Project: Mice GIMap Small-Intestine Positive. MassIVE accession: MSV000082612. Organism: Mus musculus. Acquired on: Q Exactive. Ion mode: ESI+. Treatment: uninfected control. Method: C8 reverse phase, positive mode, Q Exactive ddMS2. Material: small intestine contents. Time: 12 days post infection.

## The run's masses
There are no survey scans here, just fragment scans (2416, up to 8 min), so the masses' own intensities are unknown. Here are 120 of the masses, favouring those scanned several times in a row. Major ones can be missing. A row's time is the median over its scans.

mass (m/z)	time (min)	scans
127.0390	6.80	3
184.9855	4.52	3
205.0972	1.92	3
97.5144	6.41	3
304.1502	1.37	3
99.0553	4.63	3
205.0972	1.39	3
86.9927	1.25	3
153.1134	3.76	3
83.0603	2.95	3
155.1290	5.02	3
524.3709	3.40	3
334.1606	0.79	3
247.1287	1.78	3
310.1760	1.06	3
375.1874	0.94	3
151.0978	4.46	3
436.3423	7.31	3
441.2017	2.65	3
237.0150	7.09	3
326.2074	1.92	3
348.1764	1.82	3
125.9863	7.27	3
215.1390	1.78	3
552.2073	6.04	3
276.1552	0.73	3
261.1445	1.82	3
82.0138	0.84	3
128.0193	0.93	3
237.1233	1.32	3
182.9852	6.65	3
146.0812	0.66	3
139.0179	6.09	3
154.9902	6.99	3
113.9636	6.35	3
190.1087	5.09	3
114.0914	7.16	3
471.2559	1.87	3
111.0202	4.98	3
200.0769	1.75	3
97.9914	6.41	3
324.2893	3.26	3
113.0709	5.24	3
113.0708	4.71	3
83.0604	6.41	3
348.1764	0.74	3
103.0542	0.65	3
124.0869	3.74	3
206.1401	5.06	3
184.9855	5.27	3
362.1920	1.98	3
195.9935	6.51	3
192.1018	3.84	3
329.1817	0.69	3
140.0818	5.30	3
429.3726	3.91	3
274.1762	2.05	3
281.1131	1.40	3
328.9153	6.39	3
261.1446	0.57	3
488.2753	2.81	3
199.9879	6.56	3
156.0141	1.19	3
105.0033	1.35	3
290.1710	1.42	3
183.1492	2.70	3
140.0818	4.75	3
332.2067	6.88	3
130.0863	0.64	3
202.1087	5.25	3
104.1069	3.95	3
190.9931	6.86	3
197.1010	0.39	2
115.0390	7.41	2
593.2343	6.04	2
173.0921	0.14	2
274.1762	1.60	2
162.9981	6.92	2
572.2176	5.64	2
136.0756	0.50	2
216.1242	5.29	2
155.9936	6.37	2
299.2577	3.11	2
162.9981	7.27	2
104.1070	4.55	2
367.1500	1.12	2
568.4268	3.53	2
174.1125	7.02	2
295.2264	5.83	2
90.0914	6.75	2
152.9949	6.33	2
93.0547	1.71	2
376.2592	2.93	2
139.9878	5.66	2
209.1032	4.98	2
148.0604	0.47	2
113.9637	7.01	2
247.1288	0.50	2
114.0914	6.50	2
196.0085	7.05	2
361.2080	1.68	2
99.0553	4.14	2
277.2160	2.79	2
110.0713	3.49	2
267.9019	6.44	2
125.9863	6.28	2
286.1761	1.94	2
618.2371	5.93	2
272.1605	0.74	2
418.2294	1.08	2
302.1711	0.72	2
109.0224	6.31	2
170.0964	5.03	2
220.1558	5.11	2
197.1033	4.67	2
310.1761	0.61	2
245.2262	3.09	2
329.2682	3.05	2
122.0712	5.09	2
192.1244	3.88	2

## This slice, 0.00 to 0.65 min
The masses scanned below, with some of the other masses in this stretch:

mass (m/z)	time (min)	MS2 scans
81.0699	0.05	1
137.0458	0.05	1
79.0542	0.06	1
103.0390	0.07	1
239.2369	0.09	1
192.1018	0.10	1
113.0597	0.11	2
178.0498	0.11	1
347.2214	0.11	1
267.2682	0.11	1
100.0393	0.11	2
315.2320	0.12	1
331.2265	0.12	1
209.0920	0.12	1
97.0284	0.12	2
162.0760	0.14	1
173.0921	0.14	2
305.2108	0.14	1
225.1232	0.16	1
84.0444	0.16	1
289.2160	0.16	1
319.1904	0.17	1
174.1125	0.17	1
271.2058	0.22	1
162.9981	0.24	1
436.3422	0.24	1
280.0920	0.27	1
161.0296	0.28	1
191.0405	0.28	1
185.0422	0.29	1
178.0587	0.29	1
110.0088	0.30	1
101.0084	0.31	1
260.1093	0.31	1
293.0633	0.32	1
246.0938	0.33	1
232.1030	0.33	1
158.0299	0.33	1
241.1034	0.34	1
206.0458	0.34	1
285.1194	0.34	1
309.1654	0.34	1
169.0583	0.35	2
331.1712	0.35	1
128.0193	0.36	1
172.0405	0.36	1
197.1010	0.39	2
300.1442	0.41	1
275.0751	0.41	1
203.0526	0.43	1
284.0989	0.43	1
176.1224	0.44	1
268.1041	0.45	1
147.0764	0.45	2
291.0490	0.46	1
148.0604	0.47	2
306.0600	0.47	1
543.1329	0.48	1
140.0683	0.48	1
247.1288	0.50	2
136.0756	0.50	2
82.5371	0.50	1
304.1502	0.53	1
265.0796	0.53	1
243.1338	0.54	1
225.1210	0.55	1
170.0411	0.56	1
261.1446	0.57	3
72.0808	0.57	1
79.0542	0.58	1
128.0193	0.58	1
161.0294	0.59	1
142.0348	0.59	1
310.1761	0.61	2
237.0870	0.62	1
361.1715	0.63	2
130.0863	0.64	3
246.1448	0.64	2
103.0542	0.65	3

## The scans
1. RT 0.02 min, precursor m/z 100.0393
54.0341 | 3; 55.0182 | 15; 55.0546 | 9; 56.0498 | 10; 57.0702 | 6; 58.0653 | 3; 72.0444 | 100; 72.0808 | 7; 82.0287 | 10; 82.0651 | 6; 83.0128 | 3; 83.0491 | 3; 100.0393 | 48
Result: Losses from the precursor: CO to 72.0444, CO2 to 56.0498, CH3NO to 55.0182. [M+H]+ of C4H5NO2; best candidate, uncertain: Succinimide, O=C1CCC(=O)N1.
Structure candidates for C4H5NO2 [M+H]+, most likely first:
  56% Succinimide, O=C1CCC(=O)N1
  12% 5-iminooxolan-2-one, N=C1CCC(=O)O1
  32% none of these

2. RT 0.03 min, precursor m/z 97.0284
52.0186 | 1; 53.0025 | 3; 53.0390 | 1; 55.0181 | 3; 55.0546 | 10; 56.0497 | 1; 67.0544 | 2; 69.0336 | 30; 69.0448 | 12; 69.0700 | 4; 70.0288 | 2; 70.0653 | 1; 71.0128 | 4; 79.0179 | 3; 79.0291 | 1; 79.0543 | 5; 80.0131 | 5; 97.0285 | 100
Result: Losses from the precursor: H2O to 79.0179, CO to 69.0336. Ion C5H5O2+, likely [M+H]+ of C5H4O2; structure open.
Structure candidates for C5H4O2 [M+H]+, most likely first:
  15% 4-Pyrone, O=c1ccocc1
  4% 4-Cyclopentene-1,3-dione, O=C1C=CC(=O)C1
  4% 2-Pyrone, O=c1cccco1
  3% C#CC(=O)C=CO (in silico)
  74% none of these

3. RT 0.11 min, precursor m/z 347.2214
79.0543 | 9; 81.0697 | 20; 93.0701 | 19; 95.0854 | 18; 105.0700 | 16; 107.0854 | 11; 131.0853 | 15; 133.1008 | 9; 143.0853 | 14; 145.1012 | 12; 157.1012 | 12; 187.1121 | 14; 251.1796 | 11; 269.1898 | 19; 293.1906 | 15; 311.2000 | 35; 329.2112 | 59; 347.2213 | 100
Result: Fragments: 329.2112 C21H29O3+, 311.2000 C21H27O2+, 81.0697 C6H9+. Level 3: related to the [M+H-H2O]+ ion of Gitoxigenin, CC12CCC(O)CC1CCC1C2CCC2(C)C(C3=CC(=O)OC3)C(O)CC12O, with -C2H2 (-26.0157 Da). 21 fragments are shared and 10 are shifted. Ion formula C21H31O4+. The scaffold is a hypothesis.

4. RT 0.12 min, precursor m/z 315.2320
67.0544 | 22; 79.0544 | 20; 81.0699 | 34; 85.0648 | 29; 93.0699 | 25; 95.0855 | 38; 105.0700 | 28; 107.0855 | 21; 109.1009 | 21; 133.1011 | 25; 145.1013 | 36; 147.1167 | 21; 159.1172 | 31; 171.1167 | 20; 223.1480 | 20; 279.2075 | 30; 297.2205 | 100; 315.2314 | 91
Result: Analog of pregnenolone (CC(=O)C1CCC2C3CC=C4CC(O)CCC4(C)C3CCC12C); mass difference -2.0157, -H2. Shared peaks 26, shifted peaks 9. That gives C21H30O2 ([M+H]+). Probably two fewer hydrogens (one more ring or double bond); the site is not known. The scaffold is a hypothesis.

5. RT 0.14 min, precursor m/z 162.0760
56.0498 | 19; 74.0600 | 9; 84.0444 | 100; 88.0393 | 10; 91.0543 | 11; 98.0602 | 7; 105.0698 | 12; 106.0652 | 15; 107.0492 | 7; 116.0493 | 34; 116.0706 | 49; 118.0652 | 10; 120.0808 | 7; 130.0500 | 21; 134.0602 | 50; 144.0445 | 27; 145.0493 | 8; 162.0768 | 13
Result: Losses from the precursor: CH4O to 130.0500, CH2O2 to 116.0706. Fragments: 130.0500 C5H8NO3+, 116.0706 C5H10NO2+, 84.0444 C4H6NO+. [M+H]+ of C6H11NO4; a weak lead is Glutamic acid gamma methyl ester, COC(=O)CCC(N)C(=O)O or something close to it.
Structure candidates for C6H11NO4 [M+H]+, most likely first:
  37% Glutamic acid gamma methyl ester, COC(=O)CCC(N)C(=O)O
  4% Aminoadipate, NC(CCCC(=O)O)C(=O)O
  3% methyl glutamate, COC(=O)C(N)CCC(=O)O
  56% none of these

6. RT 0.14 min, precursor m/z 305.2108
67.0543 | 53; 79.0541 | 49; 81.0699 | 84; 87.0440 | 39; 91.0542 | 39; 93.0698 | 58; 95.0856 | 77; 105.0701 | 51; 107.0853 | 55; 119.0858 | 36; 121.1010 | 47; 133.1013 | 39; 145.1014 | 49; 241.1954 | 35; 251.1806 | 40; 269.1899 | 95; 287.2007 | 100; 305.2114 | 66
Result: Fragments: 287.2007 C19H27O2+, 269.1899 C19H25O+. Ion C19H29O3+, likely [M+H]+ of C19H28O3; structure open.
Structure candidates for C19H28O3 [M+H]+, most likely first:
  28% 11-Ketoandrosterone, CC12CC(=O)C3C(CCC4CC(O)CCC43C)C1CCC2=O
  12% CC12CCC3C(CCC4CC(=O)C(=O)CC43C)C1CCC2O
  8% CC12CCC3C(CC(=O)C4=CC(O)CCC43C)C1CC(O)C2
  7% CC12C(=O)CCC1C1CCC3CC(O)CCC3(C)C1CC2=O
  4% CC12CCC(O)CC1CCC1C2CCC2(C)C(=O)C=CC12O
  41% none of these

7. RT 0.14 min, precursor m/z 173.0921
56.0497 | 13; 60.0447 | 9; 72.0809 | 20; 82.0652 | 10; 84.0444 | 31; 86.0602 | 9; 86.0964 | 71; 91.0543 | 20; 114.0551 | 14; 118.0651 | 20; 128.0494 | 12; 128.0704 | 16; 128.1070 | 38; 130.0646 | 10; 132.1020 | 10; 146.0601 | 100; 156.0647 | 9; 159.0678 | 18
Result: Losses from the precursor: CH3NO to 128.0704. The ion is C7H13N2O3+. A better scan would help confirm this. Some main peaks are unassigned, so the spectrum may be mixed.

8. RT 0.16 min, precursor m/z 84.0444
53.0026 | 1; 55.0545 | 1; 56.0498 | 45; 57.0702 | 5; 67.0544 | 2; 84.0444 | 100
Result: Losses from the precursor: CO to 56.0498. Ion C4H6NO+, likely [M+H]+ of C4H5NO; structure open.

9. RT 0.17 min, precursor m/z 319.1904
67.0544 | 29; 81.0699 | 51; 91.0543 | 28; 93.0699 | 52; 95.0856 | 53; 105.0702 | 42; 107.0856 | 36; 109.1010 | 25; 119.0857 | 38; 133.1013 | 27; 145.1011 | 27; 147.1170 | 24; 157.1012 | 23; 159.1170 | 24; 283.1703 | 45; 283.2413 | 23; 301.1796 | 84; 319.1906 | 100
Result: Level 3: related to the [M+H-H2O]+ ion of Gitoxigenin, CC12CCC(O)CC1CCC1C2CCC2(C)C(C3=CC(=O)OC3)C(O)CC12O, with -C4H6 (-54.0470 Da). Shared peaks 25, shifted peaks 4. Ion formula C19H27O4+. The formula is firmer than the structure.

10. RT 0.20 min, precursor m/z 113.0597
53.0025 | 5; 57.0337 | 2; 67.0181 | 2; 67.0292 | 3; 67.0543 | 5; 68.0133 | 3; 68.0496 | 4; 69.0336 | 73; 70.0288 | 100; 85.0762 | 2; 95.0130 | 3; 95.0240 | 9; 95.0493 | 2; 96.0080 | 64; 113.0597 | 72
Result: Fragment formulas: 69.0336 C4H5O+, 67.0543 C5H7+, 53.0025 C3HO+. Ion C6H9O2+, likely [M+H]+ of C6H8O2; structure open.

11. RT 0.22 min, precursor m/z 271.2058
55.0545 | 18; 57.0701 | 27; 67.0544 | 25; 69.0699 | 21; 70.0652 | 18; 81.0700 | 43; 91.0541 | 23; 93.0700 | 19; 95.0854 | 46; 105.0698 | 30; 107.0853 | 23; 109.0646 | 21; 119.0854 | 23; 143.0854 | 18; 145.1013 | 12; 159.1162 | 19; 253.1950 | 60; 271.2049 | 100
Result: Level 4: C19H27O+.

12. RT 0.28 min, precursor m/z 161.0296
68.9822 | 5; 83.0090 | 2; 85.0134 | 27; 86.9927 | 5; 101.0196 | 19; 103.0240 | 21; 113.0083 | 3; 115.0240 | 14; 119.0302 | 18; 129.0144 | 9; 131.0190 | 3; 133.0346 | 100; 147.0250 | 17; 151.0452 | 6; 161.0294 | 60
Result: Likely magnesium adduct ion: MgC4H9O5+.

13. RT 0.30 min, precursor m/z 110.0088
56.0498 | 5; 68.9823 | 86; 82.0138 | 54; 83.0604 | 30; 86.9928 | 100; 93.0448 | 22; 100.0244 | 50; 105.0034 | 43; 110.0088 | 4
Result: Likely magnesium adduct ion: MgC3H4NO2+.

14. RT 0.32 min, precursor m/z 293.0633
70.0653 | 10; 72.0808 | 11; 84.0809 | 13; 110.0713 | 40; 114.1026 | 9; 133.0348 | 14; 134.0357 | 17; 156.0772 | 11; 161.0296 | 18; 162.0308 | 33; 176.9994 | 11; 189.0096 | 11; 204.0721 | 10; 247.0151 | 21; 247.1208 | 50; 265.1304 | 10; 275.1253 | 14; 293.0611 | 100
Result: Low-mass fragments fit 156.0772 C6H10N3O2+, 110.0713 C5H8N3+, 84.0809 C5H10N+, 72.0808 C4H10N+, 70.0653 C4H8N+. Commonly read as 110.0713 (histidine immonium), 84.0809 (lysine or pipecolate immonium), 70.0653 (proline immonium), though other structures fit. No confident formula. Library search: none.

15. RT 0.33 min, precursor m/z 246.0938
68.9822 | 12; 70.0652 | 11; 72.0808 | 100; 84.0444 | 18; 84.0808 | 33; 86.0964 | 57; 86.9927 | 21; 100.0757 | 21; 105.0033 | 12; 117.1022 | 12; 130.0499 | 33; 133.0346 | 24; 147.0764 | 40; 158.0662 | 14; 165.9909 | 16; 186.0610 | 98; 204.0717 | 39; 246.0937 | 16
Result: Low-mass fragments fit 100.0757 C5H10NO+, 86.0964 C5H12N+, 84.0808 C5H10N+, 84.0444 C4H6NO+, 72.0808 C4H10N+. Commonly read as 86.0964 (leucine or isoleucine immonium), 84.0808 (lysine or pipecolate immonium), 84.0444 (glutamate or glutamine fragment), though other structures fit. No confident formula. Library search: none.

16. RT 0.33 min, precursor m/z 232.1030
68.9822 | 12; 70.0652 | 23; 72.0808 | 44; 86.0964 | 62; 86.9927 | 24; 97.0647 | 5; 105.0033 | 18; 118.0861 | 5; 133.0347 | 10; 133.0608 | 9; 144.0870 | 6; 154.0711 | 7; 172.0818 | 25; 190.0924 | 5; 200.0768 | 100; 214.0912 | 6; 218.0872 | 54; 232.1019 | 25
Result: Losses from the precursor: CH4O to 200.0768, C2H4O2 to 172.0818. No confident formula. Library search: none.

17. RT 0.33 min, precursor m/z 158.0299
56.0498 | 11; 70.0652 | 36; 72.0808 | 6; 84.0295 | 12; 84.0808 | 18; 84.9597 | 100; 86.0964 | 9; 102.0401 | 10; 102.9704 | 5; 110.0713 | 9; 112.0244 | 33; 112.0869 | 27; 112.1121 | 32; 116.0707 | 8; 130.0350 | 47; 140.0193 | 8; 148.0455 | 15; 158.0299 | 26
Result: Losses from the precursor: CO to 130.0350, CH2O2 to 112.0244, C2H2O3 to 84.0295. No confident formula. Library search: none.

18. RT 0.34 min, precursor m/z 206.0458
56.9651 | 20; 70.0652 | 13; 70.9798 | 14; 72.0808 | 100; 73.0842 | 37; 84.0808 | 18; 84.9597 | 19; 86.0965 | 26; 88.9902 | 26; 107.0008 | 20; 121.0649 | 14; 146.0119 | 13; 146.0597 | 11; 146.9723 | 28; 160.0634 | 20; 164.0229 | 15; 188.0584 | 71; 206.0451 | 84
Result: Losses from the precursor: C3H9N to 146.9723. Tentative composition C5H13NNaO4S+. This ion alone may not settle the call.

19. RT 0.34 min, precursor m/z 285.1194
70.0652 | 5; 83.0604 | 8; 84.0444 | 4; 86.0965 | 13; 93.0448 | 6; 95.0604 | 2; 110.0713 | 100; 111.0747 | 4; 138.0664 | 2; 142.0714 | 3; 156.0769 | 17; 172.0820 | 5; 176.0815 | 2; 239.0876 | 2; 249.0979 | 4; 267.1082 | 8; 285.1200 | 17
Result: Peaks explained: 267.1082 C11H15N4O4+, 156.0769 C6H10N3O2+, 110.0713 C5H8N3+, 86.0965 C5H12N+. Ion C11H17N4O5+, likely [M+H]+ of C11H16N4O5; structure open.
Structure candidates for C11H16N4O5 [M+H]+, most likely first:
  23% Glutamylhistidine, NC(CCC(=O)O)C(=O)NC(Cc1c[nH]cn1)C(=O)O
  77% none of these

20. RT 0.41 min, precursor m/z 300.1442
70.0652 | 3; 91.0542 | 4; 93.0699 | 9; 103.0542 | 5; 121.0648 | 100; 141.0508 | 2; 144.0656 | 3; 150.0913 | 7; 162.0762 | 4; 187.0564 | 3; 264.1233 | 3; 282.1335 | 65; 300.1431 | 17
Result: Ion C14H22NO6+, likely [M+H]+ of C14H21NO6; structure open.
Structure candidates for C14H21NO6 [M+H]+, most likely first:
  6% Oc1ccc(CCNCC2(O)OCC(O)C(O)C2O)cc1 (in silico)
  5% OCC1OC(O)(CNCCc2ccc(O)cc2)C(O)C1O (in silico)
  89% none of these

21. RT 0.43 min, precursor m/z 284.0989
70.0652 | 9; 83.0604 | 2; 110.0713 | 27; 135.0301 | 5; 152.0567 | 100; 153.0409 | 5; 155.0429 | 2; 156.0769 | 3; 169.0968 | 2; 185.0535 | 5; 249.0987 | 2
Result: Ion C10H14N5O5+, likely [M+H]+ of C10H13N5O5; structure open.
Structure candidates for C10H13N5O5 [M+H]+, most likely first:
  41% Guanosine, Nc1nc2c(ncn2C2OC(CO)C(O)C2O)c(=O)[nH]1
  59% none of these

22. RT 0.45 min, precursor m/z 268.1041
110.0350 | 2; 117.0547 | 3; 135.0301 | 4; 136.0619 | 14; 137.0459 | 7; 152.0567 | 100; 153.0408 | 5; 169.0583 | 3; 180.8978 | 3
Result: 2'-Deoxyguanosine, C10H13N5O4, [M+H]+, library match (level 2). SMILES N=c1nc(O)c2ncn(C3CC(O)C(CO)O3)c2[nH]1

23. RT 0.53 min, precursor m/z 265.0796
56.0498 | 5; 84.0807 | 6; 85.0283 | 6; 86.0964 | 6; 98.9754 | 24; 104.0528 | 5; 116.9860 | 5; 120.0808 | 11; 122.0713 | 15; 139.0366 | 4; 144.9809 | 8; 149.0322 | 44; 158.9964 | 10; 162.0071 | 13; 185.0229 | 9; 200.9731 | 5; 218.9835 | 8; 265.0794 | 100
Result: [M+Na]+ of C10H14N2O5; a weak lead is Thymidine, Cc1cn(C2CC(O)C(CO)O2)c(=O)[nH]c1=O or something close to it.

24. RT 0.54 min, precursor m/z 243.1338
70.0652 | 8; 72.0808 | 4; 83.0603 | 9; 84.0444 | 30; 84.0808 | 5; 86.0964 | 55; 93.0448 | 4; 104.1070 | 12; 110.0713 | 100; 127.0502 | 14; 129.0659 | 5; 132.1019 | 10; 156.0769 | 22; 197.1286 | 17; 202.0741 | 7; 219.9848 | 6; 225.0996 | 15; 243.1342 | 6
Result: Losses from the precursor: CH2O2 to 197.1286. Ion C11H19N2O4+, likely [M+H]+ of C11H18N2O4; structure open.

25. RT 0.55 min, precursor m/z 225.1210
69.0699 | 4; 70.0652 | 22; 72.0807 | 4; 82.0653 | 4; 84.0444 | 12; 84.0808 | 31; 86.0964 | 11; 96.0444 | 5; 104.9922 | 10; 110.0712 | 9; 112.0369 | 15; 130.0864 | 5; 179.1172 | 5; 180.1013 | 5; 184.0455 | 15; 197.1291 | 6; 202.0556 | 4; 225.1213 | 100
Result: Ion C9H18N2NaO3+, likely [M+Na]+ of C9H18N2O3; structure open.

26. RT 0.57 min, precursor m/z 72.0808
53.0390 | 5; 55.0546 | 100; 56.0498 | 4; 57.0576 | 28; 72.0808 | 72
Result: Losses from the precursor: NH3 to 55.0546. The ion is C4H10N+. Possibly formed in the source.

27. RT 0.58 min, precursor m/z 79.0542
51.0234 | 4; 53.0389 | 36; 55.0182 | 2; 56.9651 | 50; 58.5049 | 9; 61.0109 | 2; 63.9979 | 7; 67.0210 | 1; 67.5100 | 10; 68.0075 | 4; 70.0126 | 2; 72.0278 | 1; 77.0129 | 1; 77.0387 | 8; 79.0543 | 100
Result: Assigned ions: 53.0389 C4H5+, 51.0234 C4H3+. The ion is C6H7+.

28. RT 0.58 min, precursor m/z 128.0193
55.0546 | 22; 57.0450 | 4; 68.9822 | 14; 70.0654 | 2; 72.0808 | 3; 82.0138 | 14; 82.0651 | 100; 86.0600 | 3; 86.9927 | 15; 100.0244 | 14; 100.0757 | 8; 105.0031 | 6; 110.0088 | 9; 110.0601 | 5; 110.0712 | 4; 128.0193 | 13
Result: Losses from the precursor: CO to 100.0244, CH2O2 to 82.0138. No confident formula. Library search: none.

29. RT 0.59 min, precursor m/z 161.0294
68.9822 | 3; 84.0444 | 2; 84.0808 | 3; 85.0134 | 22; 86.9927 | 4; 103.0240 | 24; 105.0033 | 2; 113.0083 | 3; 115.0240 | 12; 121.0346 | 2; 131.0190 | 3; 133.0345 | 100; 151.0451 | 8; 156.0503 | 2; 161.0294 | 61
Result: Likely magnesium adduct ion: MgC4H9O5+.

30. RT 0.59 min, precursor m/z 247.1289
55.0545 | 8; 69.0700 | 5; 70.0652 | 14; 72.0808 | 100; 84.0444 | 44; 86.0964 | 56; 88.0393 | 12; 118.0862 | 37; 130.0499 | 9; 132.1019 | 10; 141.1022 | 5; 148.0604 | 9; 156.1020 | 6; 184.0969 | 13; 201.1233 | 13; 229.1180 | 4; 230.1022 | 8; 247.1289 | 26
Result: Level 3: related to the [M+H]+ ion of Pyroglutamylvaline, CC(C)C(NC(=O)C1CCC(=O)N1)C(=O)O, with +H2O (+18.0106 Da). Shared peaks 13, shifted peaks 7. Ion formula C10H19N2O5+. The scaffold is a hypothesis.

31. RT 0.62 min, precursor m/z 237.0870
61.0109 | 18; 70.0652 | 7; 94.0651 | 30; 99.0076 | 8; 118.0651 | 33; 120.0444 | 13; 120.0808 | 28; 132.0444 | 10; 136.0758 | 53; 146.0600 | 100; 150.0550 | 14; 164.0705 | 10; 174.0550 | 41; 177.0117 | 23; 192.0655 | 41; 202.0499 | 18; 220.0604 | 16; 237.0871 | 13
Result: Assigned ions: 192.0655 C10H10NO3+, 174.0550 C10H8NO2+, 146.0600 C9H8NO+, 136.0758 C8H10NO+, 118.0651 C8H8N+, 94.0651 C6H8N+. Neutral formula C11H12N2O4 ([M+H]+); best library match Formylkynurenine, SMILES NC(CC(=O)c1ccccc1NC=O)C(=O)O.

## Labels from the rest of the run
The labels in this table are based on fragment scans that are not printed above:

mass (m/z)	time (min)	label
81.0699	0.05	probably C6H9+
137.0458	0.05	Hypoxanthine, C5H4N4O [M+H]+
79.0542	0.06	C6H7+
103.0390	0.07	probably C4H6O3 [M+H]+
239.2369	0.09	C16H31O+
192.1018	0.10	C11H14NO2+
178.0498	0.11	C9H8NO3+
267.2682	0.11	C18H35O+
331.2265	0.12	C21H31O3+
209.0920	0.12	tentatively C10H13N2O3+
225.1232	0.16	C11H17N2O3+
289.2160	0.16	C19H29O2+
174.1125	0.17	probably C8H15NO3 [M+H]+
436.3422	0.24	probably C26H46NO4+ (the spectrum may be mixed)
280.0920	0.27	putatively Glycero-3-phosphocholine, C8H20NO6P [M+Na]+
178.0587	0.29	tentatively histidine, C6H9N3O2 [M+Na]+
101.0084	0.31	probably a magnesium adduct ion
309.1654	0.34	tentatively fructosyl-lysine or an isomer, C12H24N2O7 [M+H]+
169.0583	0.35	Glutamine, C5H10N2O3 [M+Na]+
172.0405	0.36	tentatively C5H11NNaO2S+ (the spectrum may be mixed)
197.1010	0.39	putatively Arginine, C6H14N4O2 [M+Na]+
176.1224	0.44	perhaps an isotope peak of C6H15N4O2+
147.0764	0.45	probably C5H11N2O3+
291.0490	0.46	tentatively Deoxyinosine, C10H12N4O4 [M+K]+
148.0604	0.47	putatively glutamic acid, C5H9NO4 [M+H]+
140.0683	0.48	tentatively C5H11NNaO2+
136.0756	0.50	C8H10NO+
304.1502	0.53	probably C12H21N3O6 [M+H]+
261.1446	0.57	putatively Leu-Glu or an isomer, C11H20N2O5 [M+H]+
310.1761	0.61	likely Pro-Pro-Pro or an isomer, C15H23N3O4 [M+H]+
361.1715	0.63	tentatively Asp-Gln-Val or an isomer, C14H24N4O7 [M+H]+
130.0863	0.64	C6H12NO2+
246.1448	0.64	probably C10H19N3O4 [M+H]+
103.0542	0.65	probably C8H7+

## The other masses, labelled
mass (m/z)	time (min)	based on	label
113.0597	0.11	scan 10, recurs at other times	probably C6H8O2 [M+H]+ (perhaps background, or a peak's tail)
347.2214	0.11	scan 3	C21H31O4+
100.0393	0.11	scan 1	tentatively Succinimide, C4H5NO2 [M+H]+
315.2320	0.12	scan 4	probably C21H30O2 [M+H]+
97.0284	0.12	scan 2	probably C5H4O2 [M+H]+
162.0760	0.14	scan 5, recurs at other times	tentatively Glutamic acid gamma methyl ester or an isomer, C6H11NO4 [M+H]+ (perhaps background, or a peak's tail)
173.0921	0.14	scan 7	probably C7H13N2O3+ (the spectrum may be mixed)
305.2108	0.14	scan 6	probably C19H28O3 [M+H]+
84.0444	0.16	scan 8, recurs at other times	probably C4H5NO [M+H]+ (perhaps background, or a peak's tail)
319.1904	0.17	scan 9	C19H27O4+
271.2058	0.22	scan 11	C19H27O+
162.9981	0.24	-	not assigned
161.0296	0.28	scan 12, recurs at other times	probably a magnesium adduct ion (perhaps background, or a peak's tail)
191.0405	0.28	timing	probably [M+2Na-H]+ of the molecule that gives 169.0583 (Glutamine)
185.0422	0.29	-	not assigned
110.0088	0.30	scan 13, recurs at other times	probably a magnesium adduct ion (perhaps background, or a peak's tail)
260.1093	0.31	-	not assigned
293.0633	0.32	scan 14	not assigned
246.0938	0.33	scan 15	not assigned
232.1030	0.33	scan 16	not assigned
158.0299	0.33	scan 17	not assigned
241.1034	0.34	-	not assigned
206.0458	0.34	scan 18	tentatively C5H13NNaO4S+
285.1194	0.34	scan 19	probably C11H16N4O5 [M+H]+
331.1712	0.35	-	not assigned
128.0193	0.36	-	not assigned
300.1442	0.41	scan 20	probably C14H21NO6 [M+H]+
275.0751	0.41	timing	probably [M+Na]+ of the molecule that gives 291.0490 (tentatively Deoxyinosine)
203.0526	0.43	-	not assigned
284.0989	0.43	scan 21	probably C10H13N5O5 [M+H]+
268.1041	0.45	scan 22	putatively 2'-Deoxyguanosine, C10H13N5O4 [M+H]+
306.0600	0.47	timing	probably [M+K]+ of the molecule that gives 268.1041 (putatively 2'-Deoxyguanosine)
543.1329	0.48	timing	probably [2M+K]+ of the molecule that gives 291.0490 (tentatively Deoxyinosine)
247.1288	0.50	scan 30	C10H19N2O5+
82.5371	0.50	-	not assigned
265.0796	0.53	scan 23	tentatively Thymidine or an isomer, C10H14N2O5 [M+Na]+
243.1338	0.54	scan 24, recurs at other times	probably C11H18N2O4 [M+H]+ (perhaps background, or a peak's tail)
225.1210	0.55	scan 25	probably C9H18N2O3 [M+Na]+
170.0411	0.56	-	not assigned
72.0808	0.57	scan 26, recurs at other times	C4H10N+ (perhaps background, or a peak's tail)
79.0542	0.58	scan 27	probably C6H7+
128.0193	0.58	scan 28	not assigned
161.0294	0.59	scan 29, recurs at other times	probably a magnesium adduct ion (perhaps background, or a peak's tail)
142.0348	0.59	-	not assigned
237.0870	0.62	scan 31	putatively Formylkynurenine, C11H12N2O4 [M+H]+

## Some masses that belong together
- At 0.35 min, 2 masses probably come from one molecule, Glutamine (C5H10N2O3): 169.0583 [M+Na]+ and 191.0405 [M+2Na-H]+.
- At 0.45 min, 2 masses probably come from one molecule, putatively 2'-Deoxyguanosine (C10H13N5O4): 268.1041 [M+H]+ and 306.0600 [M+K]+.
- At 0.46 min, 3 masses probably come from one molecule, tentatively Deoxyinosine (C10H12N4O4): 291.0490 [M+K]+, 275.0751 [M+Na]+ and 543.1329 [2M+K]+.